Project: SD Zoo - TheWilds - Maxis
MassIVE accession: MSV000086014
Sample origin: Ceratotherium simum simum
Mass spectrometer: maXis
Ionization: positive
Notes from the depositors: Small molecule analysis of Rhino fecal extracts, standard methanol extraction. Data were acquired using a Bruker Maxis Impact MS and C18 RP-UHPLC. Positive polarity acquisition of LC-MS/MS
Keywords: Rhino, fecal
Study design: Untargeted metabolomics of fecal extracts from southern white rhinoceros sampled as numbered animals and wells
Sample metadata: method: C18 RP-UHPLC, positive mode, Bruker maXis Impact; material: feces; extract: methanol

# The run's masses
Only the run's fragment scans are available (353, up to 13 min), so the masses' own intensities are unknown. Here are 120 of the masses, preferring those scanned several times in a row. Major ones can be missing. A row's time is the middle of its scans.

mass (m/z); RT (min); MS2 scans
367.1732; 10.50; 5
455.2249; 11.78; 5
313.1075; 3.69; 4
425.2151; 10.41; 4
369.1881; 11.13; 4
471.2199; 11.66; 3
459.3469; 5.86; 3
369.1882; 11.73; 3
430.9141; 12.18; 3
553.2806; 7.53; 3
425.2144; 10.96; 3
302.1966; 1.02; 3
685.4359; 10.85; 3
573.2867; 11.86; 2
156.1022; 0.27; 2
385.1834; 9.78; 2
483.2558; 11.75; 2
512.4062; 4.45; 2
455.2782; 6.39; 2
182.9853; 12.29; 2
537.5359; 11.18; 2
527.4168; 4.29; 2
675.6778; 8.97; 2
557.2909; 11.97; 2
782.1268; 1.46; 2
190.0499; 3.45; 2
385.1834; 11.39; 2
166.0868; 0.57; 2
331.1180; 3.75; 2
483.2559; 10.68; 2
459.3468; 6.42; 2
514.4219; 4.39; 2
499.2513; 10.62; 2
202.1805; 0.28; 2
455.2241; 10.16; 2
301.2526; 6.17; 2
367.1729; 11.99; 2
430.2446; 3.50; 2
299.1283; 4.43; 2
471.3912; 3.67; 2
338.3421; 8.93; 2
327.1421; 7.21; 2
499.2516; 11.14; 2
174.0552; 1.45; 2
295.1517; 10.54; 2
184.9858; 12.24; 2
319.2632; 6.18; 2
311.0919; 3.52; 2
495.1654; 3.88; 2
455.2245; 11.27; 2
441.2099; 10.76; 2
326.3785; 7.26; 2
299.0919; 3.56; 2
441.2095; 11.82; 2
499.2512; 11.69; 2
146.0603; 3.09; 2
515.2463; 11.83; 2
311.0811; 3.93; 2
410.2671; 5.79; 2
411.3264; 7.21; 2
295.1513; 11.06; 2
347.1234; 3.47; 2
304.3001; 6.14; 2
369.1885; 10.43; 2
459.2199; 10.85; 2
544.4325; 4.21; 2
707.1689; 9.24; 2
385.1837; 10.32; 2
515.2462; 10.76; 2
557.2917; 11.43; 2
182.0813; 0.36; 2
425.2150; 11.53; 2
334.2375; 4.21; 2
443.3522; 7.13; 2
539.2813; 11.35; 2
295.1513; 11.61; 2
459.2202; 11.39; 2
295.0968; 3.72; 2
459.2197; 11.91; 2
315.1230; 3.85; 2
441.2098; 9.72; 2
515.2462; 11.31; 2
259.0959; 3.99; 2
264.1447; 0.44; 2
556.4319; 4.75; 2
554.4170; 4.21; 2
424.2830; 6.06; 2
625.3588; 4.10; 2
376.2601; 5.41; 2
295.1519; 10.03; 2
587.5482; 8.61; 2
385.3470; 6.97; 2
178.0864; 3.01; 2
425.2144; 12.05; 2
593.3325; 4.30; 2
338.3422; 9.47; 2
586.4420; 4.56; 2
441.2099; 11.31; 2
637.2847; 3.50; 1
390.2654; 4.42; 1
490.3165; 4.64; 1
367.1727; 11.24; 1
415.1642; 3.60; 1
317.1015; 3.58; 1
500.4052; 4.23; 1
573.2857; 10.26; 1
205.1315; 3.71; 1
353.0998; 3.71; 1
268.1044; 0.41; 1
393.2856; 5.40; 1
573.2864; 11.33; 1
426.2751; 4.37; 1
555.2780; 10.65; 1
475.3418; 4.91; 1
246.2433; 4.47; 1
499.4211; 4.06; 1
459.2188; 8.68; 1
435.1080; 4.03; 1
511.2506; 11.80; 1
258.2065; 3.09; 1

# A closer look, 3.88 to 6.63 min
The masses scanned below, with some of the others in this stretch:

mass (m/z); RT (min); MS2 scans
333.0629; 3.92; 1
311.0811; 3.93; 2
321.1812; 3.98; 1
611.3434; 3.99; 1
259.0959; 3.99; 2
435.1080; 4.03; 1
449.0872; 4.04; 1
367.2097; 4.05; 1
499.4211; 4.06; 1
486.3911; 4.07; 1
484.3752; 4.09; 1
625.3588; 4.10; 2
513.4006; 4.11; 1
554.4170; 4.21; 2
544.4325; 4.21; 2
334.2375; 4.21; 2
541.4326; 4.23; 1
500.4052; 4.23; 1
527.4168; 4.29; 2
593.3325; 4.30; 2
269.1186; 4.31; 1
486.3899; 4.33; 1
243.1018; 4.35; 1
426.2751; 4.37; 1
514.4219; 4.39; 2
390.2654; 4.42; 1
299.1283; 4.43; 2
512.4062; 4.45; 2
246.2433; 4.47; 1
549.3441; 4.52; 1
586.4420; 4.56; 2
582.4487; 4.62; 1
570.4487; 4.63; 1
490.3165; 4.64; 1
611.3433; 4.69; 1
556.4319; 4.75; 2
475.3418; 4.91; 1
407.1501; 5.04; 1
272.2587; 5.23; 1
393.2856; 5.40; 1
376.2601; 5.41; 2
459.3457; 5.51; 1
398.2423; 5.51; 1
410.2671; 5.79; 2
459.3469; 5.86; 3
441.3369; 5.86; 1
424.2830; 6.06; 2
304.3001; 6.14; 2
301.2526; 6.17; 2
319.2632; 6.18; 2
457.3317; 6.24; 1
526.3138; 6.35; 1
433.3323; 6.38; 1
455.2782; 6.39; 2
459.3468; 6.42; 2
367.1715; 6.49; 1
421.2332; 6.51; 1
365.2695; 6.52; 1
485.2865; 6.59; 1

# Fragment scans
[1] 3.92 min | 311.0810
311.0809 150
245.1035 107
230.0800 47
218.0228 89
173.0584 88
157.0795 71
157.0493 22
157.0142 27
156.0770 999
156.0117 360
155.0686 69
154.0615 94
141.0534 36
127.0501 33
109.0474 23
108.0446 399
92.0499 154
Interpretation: [M+H]+ of C12H14N4O4S, probably Sulfadimethoxine, COc1cc(NS(=O)(=O)c2ccc(N)cc2)nc(OC)n1. Likely class: Benzene and substituted derivatives.
Candidates for C12H14N4O4S [M+H]+, with the chance of each: Sulfadimethoxine, COc1cc(NS(=O)(=O)c2ccc(N)cc2)nc(OC)n1 (0.79); sulphamoprine, COc1cc(OC)nc(NS(=O)(=O)c2ccc(N)cc2)n1 (0.09); Sulfadoxine, COc1ncnc(NS(=O)(=O)c2ccc(N)cc2)c1OC (0.05); not listed (0.07)
Fragment ions: m/z 311.0809 C12H15N4O4S+ (precursor); m/z 245.1035 C12H13N4O2+ loss of H2O2S; m/z 218.0228 C6H8N3O4S+ (*S(=O)(=O)Nc1cc(OC)nc(OC)n1); m/z 156.0770 C6H10N3O2+ (*Nc1cc(OC)nc(OC)n1); m/z 156.0117 C6H6NO2S+ (*S(=O)(=O)c1ccc(N)cc1); m/z 154.0615 C6H8N3O2+ (*Nc1cc(OC)nc(OC)n1); m/z 108.0446 C6H6NO+; m/z 92.0499 C6H6N+ (*c1ccc(N)cc1)

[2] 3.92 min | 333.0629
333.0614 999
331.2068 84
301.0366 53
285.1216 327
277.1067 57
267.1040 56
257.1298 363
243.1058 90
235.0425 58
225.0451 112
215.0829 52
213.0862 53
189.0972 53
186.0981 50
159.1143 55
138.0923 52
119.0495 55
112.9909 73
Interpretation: Appears at about the same time as scan 1, and the two masses fit one molecule, C12H14N4O4S, as [M+H]+ there and [M+Na]+ here. Without that clue: Neutral losses: CH4O to 301.0366.

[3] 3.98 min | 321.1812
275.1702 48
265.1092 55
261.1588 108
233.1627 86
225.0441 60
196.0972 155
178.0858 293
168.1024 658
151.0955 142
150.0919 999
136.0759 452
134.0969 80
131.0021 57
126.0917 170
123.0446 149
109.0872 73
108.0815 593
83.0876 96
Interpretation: C17H25N2O4+; most likely C17H24N2O4 as [M+H]+. No structure assigned.
Fragment ions: m/z 196.0972 C10H14NO3+; m/z 178.0858 C10H12NO2+; m/z 168.1024 C9H14NO2+; m/z 150.0919 C9H12NO+; m/z 136.0759 C8H10NO+; m/z 134.0969 C9H12N+; m/z 126.0917 C7H12NO+; m/z 108.0815 C7H10N+

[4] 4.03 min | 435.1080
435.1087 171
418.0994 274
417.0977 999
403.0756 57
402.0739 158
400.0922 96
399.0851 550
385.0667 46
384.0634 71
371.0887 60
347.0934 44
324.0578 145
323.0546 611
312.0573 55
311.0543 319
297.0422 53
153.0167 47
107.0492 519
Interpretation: C24H19O8+; most likely C24H18O8 as [M+H]+. No structure assigned. A better scan would help confirm this.
Fragment ions: m/z 435.1087 C24H19O8+ (precursor); m/z 417.0977 C24H17O7+ loss of H2O; m/z 402.0739 C23H14O7+•; m/z 347.0934 C21H15O5+ loss of C3H4O3; m/z 323.0546 C18H11O6+; m/z 107.0492 C7H7O+

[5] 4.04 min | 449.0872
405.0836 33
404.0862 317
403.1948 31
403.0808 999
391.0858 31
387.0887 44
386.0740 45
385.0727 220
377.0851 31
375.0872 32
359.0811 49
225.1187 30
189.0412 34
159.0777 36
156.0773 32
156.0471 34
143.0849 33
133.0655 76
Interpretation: Tentative composition C24H17O9+. A better scan would help confirm this.
Fragment ions: m/z 403.0808 C23H15O7+ loss of CH2O2; m/z 387.0887 C23H15O6+ loss of CH2O3; m/z 385.0727 C23H13O6+ loss of CH2O2 + H2O; m/z 133.0655 C9H9O+

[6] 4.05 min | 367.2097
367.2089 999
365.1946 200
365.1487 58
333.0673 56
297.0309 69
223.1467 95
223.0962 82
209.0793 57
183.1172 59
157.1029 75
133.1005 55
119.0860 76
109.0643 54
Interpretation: Tentative composition C18H32NaO6+.

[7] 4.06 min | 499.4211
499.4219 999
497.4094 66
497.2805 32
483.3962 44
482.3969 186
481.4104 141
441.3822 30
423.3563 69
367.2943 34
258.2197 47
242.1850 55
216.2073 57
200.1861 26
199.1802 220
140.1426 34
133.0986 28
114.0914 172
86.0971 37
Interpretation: Neutral losses: NH3 to 482.3969, H2O to 481.4104. Formula candidates: C27H55N4O4+, score 0.81. The first would be C27H54N4O4 as [M+H]+. Assuming C27H55N4O4+: assigned ions: 482.3969 C27H52N3O4+, 481.4104 C27H53N4O3+, 441.3822 C24H49N4O3+, 216.2073 C11H26N3O+, 199.1802 C11H23N2O+, 133.0986 C5H13N2O2+, 114.0914 C6H12NO+, 86.0971 C5H12N+.

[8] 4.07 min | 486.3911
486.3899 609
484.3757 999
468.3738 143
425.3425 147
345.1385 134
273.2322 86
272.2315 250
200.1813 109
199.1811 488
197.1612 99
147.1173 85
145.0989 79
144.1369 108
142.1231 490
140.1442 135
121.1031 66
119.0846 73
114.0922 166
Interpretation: By mass alone: 147.1173 C11H15+, 142.1231 C8H16NO+, 140.1442 C9H18N+, 114.0922 C6H12NO+.

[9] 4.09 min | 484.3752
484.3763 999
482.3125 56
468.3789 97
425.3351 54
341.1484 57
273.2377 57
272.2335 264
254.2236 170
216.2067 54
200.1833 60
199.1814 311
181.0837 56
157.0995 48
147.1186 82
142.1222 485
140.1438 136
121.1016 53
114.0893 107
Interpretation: By mass alone: 140.1438 C9H18N+, 121.1016 C9H13+.

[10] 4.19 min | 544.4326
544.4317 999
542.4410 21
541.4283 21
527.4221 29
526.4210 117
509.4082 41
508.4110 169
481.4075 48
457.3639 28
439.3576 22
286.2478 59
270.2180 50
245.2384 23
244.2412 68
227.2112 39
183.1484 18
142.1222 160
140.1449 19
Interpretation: Neutral losses: 2 H2O to 508.4110.

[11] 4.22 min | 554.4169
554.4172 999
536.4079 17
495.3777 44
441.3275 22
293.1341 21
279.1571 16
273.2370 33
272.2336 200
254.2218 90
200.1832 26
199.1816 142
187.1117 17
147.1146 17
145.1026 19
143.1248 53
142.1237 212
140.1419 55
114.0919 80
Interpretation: By mass alone: 142.1237 C8H16NO+, 114.0919 C6H12NO+.

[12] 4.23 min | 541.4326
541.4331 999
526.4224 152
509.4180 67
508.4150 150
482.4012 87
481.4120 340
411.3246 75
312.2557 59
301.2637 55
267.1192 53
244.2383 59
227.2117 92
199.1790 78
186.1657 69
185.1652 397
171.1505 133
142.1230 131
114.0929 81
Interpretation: Neutral losses: C2H4O2 to 481.4120. By mass alone: 171.1505 C9H19N2O+.

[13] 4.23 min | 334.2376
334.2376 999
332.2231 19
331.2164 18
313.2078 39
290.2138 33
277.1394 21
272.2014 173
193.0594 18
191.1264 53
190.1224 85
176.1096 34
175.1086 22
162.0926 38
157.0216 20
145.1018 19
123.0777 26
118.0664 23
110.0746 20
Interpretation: Tentative composition C20H32NO3+.
Fragment ions: m/z 334.2376 C20H32NO3+ (precursor); m/z 290.2138 C18H28NO2+ loss of C2H4O; m/z 272.2014 C18H26NO+ loss of C2H6O2; m/z 190.1224 C12H16NO+; m/z 162.0926 C10H12NO+; m/z 145.1018 C11H13+; m/z 118.0664 C8H8N+

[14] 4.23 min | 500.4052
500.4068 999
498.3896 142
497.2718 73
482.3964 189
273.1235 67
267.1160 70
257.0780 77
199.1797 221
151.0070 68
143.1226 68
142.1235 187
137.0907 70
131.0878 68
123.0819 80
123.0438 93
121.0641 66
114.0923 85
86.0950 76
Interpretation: Neutral losses: H2O to 482.3964. By mass alone: 142.1235 C8H16NO+, 114.0923 C6H12NO+.

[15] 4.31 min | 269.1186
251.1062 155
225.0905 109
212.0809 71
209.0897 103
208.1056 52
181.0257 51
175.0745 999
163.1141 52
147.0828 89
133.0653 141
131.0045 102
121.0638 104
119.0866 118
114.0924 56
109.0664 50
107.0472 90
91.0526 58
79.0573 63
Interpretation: Composition C17H17O3+; not identified further. A better scan would help confirm this.

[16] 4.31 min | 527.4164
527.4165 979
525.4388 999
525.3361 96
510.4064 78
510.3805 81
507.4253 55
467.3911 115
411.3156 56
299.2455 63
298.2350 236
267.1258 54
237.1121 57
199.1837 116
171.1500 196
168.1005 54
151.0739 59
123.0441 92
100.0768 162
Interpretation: Tentative composition C28H55N4O5+.

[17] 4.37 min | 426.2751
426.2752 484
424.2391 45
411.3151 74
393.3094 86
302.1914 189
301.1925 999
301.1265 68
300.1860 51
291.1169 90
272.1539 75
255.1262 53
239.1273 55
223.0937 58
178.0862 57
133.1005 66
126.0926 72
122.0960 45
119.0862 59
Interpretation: By mass alone: 119.0862 C9H11+. Formula candidates: C25H36N3O3+, score 0.19.

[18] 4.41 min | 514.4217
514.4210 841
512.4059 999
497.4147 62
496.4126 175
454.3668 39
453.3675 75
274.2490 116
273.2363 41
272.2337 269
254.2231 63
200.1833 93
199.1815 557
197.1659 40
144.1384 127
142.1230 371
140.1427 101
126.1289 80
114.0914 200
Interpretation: Tentative composition C28H56N3O5+. A better scan would help confirm this.
Fragment ions: m/z 514.4210 C28H56N3O5+ (precursor); m/z 496.4126 C28H54N3O4+ loss of H2O; m/z 274.2490 C14H32N3O2+; m/z 272.2337 C14H30N3O2+; m/z 254.2231 C14H28N3O+; m/z 199.1815 C11H23N2O+; m/z 197.1659 C11H21N2O+; m/z 144.1384 C8H18NO+; m/z 142.1230 C8H16NO+; m/z 126.1289 C8H16N+; m/z 114.0914 C6H12NO+

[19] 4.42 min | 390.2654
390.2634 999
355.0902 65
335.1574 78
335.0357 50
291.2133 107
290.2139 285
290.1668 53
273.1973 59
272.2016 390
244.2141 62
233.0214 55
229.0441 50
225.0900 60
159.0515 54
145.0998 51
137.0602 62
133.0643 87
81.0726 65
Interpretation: Tentative composition C23H36NO4+.
Fragment ions: m/z 390.2634 C23H36NO4+ (precursor); m/z 290.2139 C18H28NO2+; m/z 290.1668 C21H22O+•; m/z 272.2016 C18H26NO+; m/z 133.0643 C9H9O+

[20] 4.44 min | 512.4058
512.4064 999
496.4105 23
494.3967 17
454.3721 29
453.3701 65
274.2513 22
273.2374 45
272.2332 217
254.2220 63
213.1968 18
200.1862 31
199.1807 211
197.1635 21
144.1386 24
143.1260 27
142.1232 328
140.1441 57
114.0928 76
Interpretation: By mass alone: 142.1232 C8H16NO+, 140.1441 C9H18N+. Formula candidates: C28H54N3O5+, score 0.49.

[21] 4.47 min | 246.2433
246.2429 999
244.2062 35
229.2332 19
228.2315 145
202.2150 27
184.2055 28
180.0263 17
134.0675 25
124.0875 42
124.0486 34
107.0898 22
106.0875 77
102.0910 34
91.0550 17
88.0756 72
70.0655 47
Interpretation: Composition C14H32NO2+; not identified further. A better scan would help confirm this.

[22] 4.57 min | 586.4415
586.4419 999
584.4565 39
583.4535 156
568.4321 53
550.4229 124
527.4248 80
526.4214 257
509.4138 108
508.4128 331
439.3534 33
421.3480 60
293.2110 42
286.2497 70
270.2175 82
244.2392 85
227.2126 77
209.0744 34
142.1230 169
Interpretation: Neutral losses: H2O to 568.4321, 2 H2O to 550.4229, C2H4O2 to 526.4214.

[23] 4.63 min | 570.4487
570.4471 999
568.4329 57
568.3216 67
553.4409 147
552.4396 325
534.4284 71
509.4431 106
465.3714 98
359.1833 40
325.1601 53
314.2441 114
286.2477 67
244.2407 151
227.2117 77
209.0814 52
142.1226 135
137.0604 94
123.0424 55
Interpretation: Tentative composition C31H60N3O6+.
Fragment ions: m/z 570.4471 C31H60N3O6+ (precursor); m/z 552.4396 C31H58N3O5+ loss of H2O; m/z 534.4284 C31H56N3O4+ loss of 2 H2O; m/z 465.3714 C27H49N2O4+; m/z 314.2441 C16H32N3O3+; m/z 227.2117 C13H27N2O+; m/z 209.0814 C11H13O4+; m/z 142.1226 C8H16NO+

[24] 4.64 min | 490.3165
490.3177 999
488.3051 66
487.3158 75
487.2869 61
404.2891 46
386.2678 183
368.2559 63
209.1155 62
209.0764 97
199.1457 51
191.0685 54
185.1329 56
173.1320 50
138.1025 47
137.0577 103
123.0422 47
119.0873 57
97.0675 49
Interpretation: Tentative composition C28H44NO6+. A better scan would help confirm this.

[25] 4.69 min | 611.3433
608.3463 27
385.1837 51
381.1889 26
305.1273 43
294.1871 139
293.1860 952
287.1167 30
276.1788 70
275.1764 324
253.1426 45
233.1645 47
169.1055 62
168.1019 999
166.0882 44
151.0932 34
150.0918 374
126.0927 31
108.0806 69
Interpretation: C33H47N4O7+; most likely C33H46N4O7 as [M+H]+. No structure assigned. Likely class: Tetrapyrroles and derivatives.
Fragment ions: m/z 293.1860 C16H25N2O3+; m/z 275.1764 C16H23N2O2+; m/z 233.1645 C14H21N2O+; m/z 168.1019 C9H14NO2+; m/z 150.0918 C9H12NO+; m/z 108.0806 C7H10N+

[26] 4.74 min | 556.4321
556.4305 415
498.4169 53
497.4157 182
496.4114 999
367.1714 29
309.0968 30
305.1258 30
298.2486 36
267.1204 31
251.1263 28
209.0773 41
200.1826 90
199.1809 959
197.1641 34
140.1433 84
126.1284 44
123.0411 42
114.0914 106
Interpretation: Tentative composition C30H58N3O6+. A better scan would help confirm this.
Fragment ions: m/z 556.4305 C30H58N3O6+ (precursor); m/z 496.4114 C28H54N3O4+ loss of C2H4O2; m/z 209.0773 C6H13N2O6+; m/z 199.1809 C11H23N2O+; m/z 140.1433 C9H18N+; m/z 126.1284 C8H16N+; m/z 114.0914 C6H12NO+

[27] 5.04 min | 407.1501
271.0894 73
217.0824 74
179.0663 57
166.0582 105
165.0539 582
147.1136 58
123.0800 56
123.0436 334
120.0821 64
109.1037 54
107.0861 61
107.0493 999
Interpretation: By mass alone: 147.1136 C6H15N2O2+, 107.0861 C8H11+. Formula candidates: C17H23N6O4S+, score 0.08.

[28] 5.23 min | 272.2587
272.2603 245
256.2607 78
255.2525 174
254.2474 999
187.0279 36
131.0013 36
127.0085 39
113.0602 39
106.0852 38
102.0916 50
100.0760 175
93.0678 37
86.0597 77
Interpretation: C16H34NO2+; most likely C16H33NO2 as [M+H]+. No structure assigned.
Candidates for C16H33NO2 [M+H]+, with the chance of each: CCCCCCCCCCCCN1CCOC(O)C1 (in silico) (0.11); not listed (0.89)
Fragment ions: m/z 272.2603 C16H34NO2+ (precursor); m/z 254.2474 C16H32NO+ loss of H2O; m/z 102.0916 C5H12NO+; m/z 100.0760 C5H10NO+; m/z 86.0597 C4H8NO+

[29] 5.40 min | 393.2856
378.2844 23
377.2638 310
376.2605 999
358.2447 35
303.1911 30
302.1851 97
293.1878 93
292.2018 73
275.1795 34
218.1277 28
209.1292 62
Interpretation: [M+NH4]+ of C21H33N3O3; best candidate, uncertain: CC(C)(C)C(=O)Nc1cc(NC(=O)C(C)(C)C)cc(NC(=O)C(C)(C)C)c1. Likely class: Benzene and substituted derivatives.
Candidates for C21H33N3O3 [M+NH4]+, with the chance of each: CC(C)(C)C(=O)Nc1cc(NC(=O)C(C)(C)C)cc(NC(=O)C(C)(C)C)c1 (0.67); N-[3,5-bis(2-methylbutanoylamino)phenyl]-2-methylbutanamide, CCC(C)C(=O)Nc1cc(NC(=O)C(C)CC)cc(NC(=O)C(C)CC)c1 (0.05); not listed (0.28)
Fragment ions: m/z 376.2605 C21H34N3O3+ loss of NH3; m/z 293.1878 C16H25N2O3+; m/z 292.2018 C16H26N3O2+; m/z 209.1292 C11H17N2O2+

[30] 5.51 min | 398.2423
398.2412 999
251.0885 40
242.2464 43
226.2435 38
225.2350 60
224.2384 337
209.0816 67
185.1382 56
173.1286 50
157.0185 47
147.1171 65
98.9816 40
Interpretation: [M+Na]+ of C21H33N3O3; best candidate, uncertain: CC(C)(C)C(=O)Nc1cc(NC(=O)C(C)(C)C)cc(NC(=O)C(C)(C)C)c1. Likely class: Benzene and substituted derivatives. This ion alone may not settle the call.
Fragment ions: m/z 398.2412 C21H33N3NaO3+ (precursor); m/z 224.2384 C15H30N+; m/z 209.0816 C12H12NNaO+•; m/z 173.1286 C8H17N2O2+; m/z 147.1171 C11H15+

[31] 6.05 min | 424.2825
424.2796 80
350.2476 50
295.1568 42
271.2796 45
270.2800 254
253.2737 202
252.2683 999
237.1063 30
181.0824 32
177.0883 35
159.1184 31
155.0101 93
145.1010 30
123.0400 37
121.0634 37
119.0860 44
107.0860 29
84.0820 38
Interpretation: C20H43NO6P+; most likely C20H42NO6P as [M+H]+. No structure assigned. Likely class: Glycerophospholipids.
Fragment ions: m/z 424.2796 C20H43NO6P+ (precursor); m/z 350.2476 C17H37NO4P+ loss of C3H6O2; m/z 270.2800 C17H36NO+; m/z 252.2683 C17H34N+; m/z 155.0101 C3H8O5P+; m/z 119.0860 C9H11+

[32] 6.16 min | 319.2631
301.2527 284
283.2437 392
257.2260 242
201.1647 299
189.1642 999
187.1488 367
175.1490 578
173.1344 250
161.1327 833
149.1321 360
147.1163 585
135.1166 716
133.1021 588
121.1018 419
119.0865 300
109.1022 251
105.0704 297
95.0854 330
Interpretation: [M+H]+ of C21H34O2; a weak lead is 3alpha-hydroxy-5alpha-pregnan-20-one, CC(=O)C1CCC2C3CCC4CC(O)CCC4(C)C3CCC12C or something close to it. Likely class: Steroids and steroid derivatives.
Candidates for C21H34O2 [M+H]+, with the chance of each: 3alpha-hydroxy-5alpha-pregnan-20-one, CC(=O)C1CCC2C3CCC4CC(O)CCC4(C)C3CCC12C (0.32); CC(=O)C1CCC2C3CCC4CC(C)(O)CCC4C3CCC12C (0.06); CC(=O)C1CCC2C3CCC4(C)CC(O)CCC4C3CCC12C (0.04); CC=C1CCC2C3CCC4CC(O)CCC4(C)C3C(O)CC12C (0.03); not listed (0.55)
Fragment ions: m/z 301.2527 C21H33O+ loss of H2O; m/z 283.2437 C21H31+ loss of 2 H2O; m/z 257.2260 C19H29+ loss of C2H6O2; m/z 201.1647 C15H21+; m/z 189.1642 C14H21+; m/z 187.1488 C14H19+; m/z 175.1490 C13H19+; m/z 161.1327 C12H17+; m/z 149.1321 C11H17+; m/z 135.1166 C10H15+; m/z 133.1021 C10H13+; m/z 121.1018 C9H13+; m/z 119.0865 C9H11+; m/z 109.1022 C8H13+; m/z 105.0704 C8H9+; m/z 95.0854 C7H11+

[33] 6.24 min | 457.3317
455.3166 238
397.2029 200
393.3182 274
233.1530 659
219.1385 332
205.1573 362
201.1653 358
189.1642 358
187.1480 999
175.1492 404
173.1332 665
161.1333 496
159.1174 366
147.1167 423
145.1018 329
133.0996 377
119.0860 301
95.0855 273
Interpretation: C29H45O4+; most likely C29H44O4 as [M+H]+. No structure assigned.
Candidates for C29H44O4 [M+H]+, with the chance of each: 30-Norhederagenin, C=C1CCC2(C(=O)O)CCC3(C)C(=CCC4C5(C)CCC(O)C(C)(CO)C5CCC43C)C2C1 (0.18); CC1CCCC2(C(=O)O)CCC3(C)C(=CCC4C5(C)CC(O)C(=O)C(C)(C)C5CCC43C)C12 (0.04); not listed (0.78)
Fragment ions: m/z 393.3182 C28H41O+ loss of CH2O2 + H2O; m/z 219.1385 C14H19O2+; m/z 201.1653 C15H21+; m/z 189.1642 C14H21+; m/z 187.1480 C14H19+; m/z 175.1492 C13H19+; m/z 173.1332 C13H17+; m/z 161.1333 C12H17+; m/z 159.1174 C12H15+; m/z 147.1167 C11H15+; m/z 145.1018 C11H13+; m/z 119.0860 C9H11+; m/z 95.0855 C7H11+

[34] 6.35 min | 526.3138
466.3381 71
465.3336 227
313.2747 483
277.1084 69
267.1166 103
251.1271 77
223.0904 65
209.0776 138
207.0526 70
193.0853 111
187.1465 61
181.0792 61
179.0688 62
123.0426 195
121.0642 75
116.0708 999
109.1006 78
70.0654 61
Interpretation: Tentatively the lipid LPS 18:0 (C24H48NO9P, [M+H]+).
Fragment ions: m/z 313.2747 C19H37O3+; m/z 277.1084 C15H17O5+; m/z 121.0642 C8H9O+; m/z 116.0708 C5H10NO2+; m/z 109.1006 C8H13+; m/z 70.0654 C4H8N+

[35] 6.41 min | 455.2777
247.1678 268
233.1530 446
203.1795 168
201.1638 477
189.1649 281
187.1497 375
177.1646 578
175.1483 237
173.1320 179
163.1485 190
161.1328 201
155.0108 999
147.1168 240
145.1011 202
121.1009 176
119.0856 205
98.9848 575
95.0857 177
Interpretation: Tentative composition C26H40NaO5+. A better scan would help confirm this.
Fragment ions: m/z 247.1678 C14H24NaO2+; m/z 233.1530 C13H22NaO2+; m/z 203.1795 C15H23+; m/z 201.1638 C15H21+; m/z 189.1649 C14H21+; m/z 187.1497 C14H19+; m/z 177.1646 C13H21+; m/z 175.1483 C13H19+; m/z 163.1485 C12H19+; m/z 161.1328 C12H17+; m/z 147.1168 C11H15+; m/z 145.1011 C11H13+; m/z 121.1009 C9H13+; m/z 119.0856 C9H11+; m/z 95.0857 C7H11+

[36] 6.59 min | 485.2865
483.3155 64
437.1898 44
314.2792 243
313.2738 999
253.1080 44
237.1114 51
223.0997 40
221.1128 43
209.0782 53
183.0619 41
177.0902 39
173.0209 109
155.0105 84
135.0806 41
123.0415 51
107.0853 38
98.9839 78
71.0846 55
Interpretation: Tentatively the lipid LPG 16:0 (C22H45O9P, [M+H]+). A better scan would help confirm this.
Fragment ions: m/z 313.2738 C19H37O3+; m/z 253.1080 C13H17O5+; m/z 173.0209 C3H10O6P+; m/z 155.0105 C3H8O5P+; m/z 135.0806 C9H11O+; m/z 98.9839 H4O4P+

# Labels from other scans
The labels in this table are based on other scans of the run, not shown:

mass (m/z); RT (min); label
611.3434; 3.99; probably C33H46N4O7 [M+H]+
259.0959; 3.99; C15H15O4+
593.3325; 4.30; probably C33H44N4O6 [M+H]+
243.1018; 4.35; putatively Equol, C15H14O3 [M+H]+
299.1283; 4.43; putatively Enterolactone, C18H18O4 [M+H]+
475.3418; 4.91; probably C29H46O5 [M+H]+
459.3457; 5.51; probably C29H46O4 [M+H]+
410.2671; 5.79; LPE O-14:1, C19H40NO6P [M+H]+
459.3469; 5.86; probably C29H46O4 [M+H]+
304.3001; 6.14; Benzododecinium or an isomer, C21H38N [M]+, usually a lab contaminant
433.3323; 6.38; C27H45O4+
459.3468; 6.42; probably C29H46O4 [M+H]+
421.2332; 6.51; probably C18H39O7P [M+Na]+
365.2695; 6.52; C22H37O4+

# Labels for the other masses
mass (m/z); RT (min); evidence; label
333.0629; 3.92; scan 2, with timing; probably [M+Na]+ of the molecule that gives 311.0811 (likely Sulfadimethoxine), often an added standard
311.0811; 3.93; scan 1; likely Sulfadimethoxine, C12H14N4O4S [M+H]+, often an added standard
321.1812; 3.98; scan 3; probably C17H24N2O4 [M+H]+
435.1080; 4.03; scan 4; probably C24H18O8 [M+H]+
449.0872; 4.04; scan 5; tentatively C24H17O9+
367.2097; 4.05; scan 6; tentatively C18H32NaO6+
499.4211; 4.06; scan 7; unknown
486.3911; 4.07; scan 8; unknown
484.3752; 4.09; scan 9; unknown
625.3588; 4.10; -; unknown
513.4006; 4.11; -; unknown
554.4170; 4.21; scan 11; unknown
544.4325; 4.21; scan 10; unknown
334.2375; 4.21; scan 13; tentatively C20H32NO3+
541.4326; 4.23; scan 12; unknown
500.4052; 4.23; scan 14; unknown
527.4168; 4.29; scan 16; tentatively C28H55N4O5+
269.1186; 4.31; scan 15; probably C17H17O3+
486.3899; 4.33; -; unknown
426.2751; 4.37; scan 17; unknown
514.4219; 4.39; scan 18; tentatively C28H56N3O5+
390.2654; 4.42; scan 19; tentatively C23H36NO4+
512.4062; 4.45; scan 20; unknown
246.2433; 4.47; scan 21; probably C14H32NO2+
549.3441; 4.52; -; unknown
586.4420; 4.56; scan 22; unknown
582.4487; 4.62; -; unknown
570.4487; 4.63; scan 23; tentatively C31H60N3O6+
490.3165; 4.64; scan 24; tentatively C28H44NO6+
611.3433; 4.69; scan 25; probably C33H46N4O7 [M+H]+
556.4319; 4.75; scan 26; tentatively C30H58N3O6+
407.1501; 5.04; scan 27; unknown
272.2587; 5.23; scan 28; probably C16H33NO2 [M+H]+
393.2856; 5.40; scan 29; tentatively CC(C)(C)C(=O)Nc1cc(NC(=O)C(C)(C)C)cc(NC(=O)C(C)(C)C)c1, C21H33N3O3 [M+NH4]+, usually a lab contaminant
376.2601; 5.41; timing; probably [M+H]+ of the molecule that gives 393.2856 (C21H33N3O3), usually a lab contaminant
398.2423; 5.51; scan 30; tentatively CC(C)(C)C(=O)Nc1cc(NC(=O)C(C)(C)C)cc(NC(=O)C(C)(C)C)c1, C21H33N3O3 [M+Na]+, usually a lab contaminant
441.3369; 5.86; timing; probably [M+H-H2O]+ of the molecule that gives 459.3469 (C29H46O4)
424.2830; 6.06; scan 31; probably C20H42NO6P [M+H]+
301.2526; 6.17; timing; probably [M+H-H2O]+ of the molecule that gives 319.2632 (tentatively 3alpha-hydroxy-5alpha-pregnan-20-one or an isomer)
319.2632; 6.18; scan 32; tentatively 3alpha-hydroxy-5alpha-pregnan-20-one or an isomer, C21H34O2 [M+H]+
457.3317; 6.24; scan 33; probably C29H44O4 [M+H]+
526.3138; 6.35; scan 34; tentatively LPS 18:0, C24H48NO9P [M+H]+
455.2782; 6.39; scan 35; tentatively C26H40NaO5+
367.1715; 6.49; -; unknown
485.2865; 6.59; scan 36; tentatively LPG 16:0, C22H45O9P [M+H]+

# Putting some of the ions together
- At 3.93 min, 2 masses probably come from one molecule, likely Sulfadimethoxine (C12H14N4O4S), often an added standard: 311.0811 [M+H]+ and 333.0629 [M+Na]+.
- At 5.40 min, 2 masses probably come from one molecule, tentatively CC(C)(C)C(=O)Nc1cc(NC(=O)C(C)(C)C)cc(NC(=O)C(C)(C)C)c1 (C21H33N3O3), usually a lab contaminant: 393.2856 [M+NH4]+ and 376.2601 [M+H]+.
- At 5.86 min, 2 masses probably come from one molecule, C29H46O4: 459.3469 [M+H]+ and 441.3369 [M+H-H2O]+.
- At 6.18 min, 2 masses probably come from one molecule, tentatively 3alpha-hydroxy-5alpha-pregnan-20-one or an isomer (C21H34O2): 319.2632 [M+H]+ and 301.2526 [M+H-H2O]+.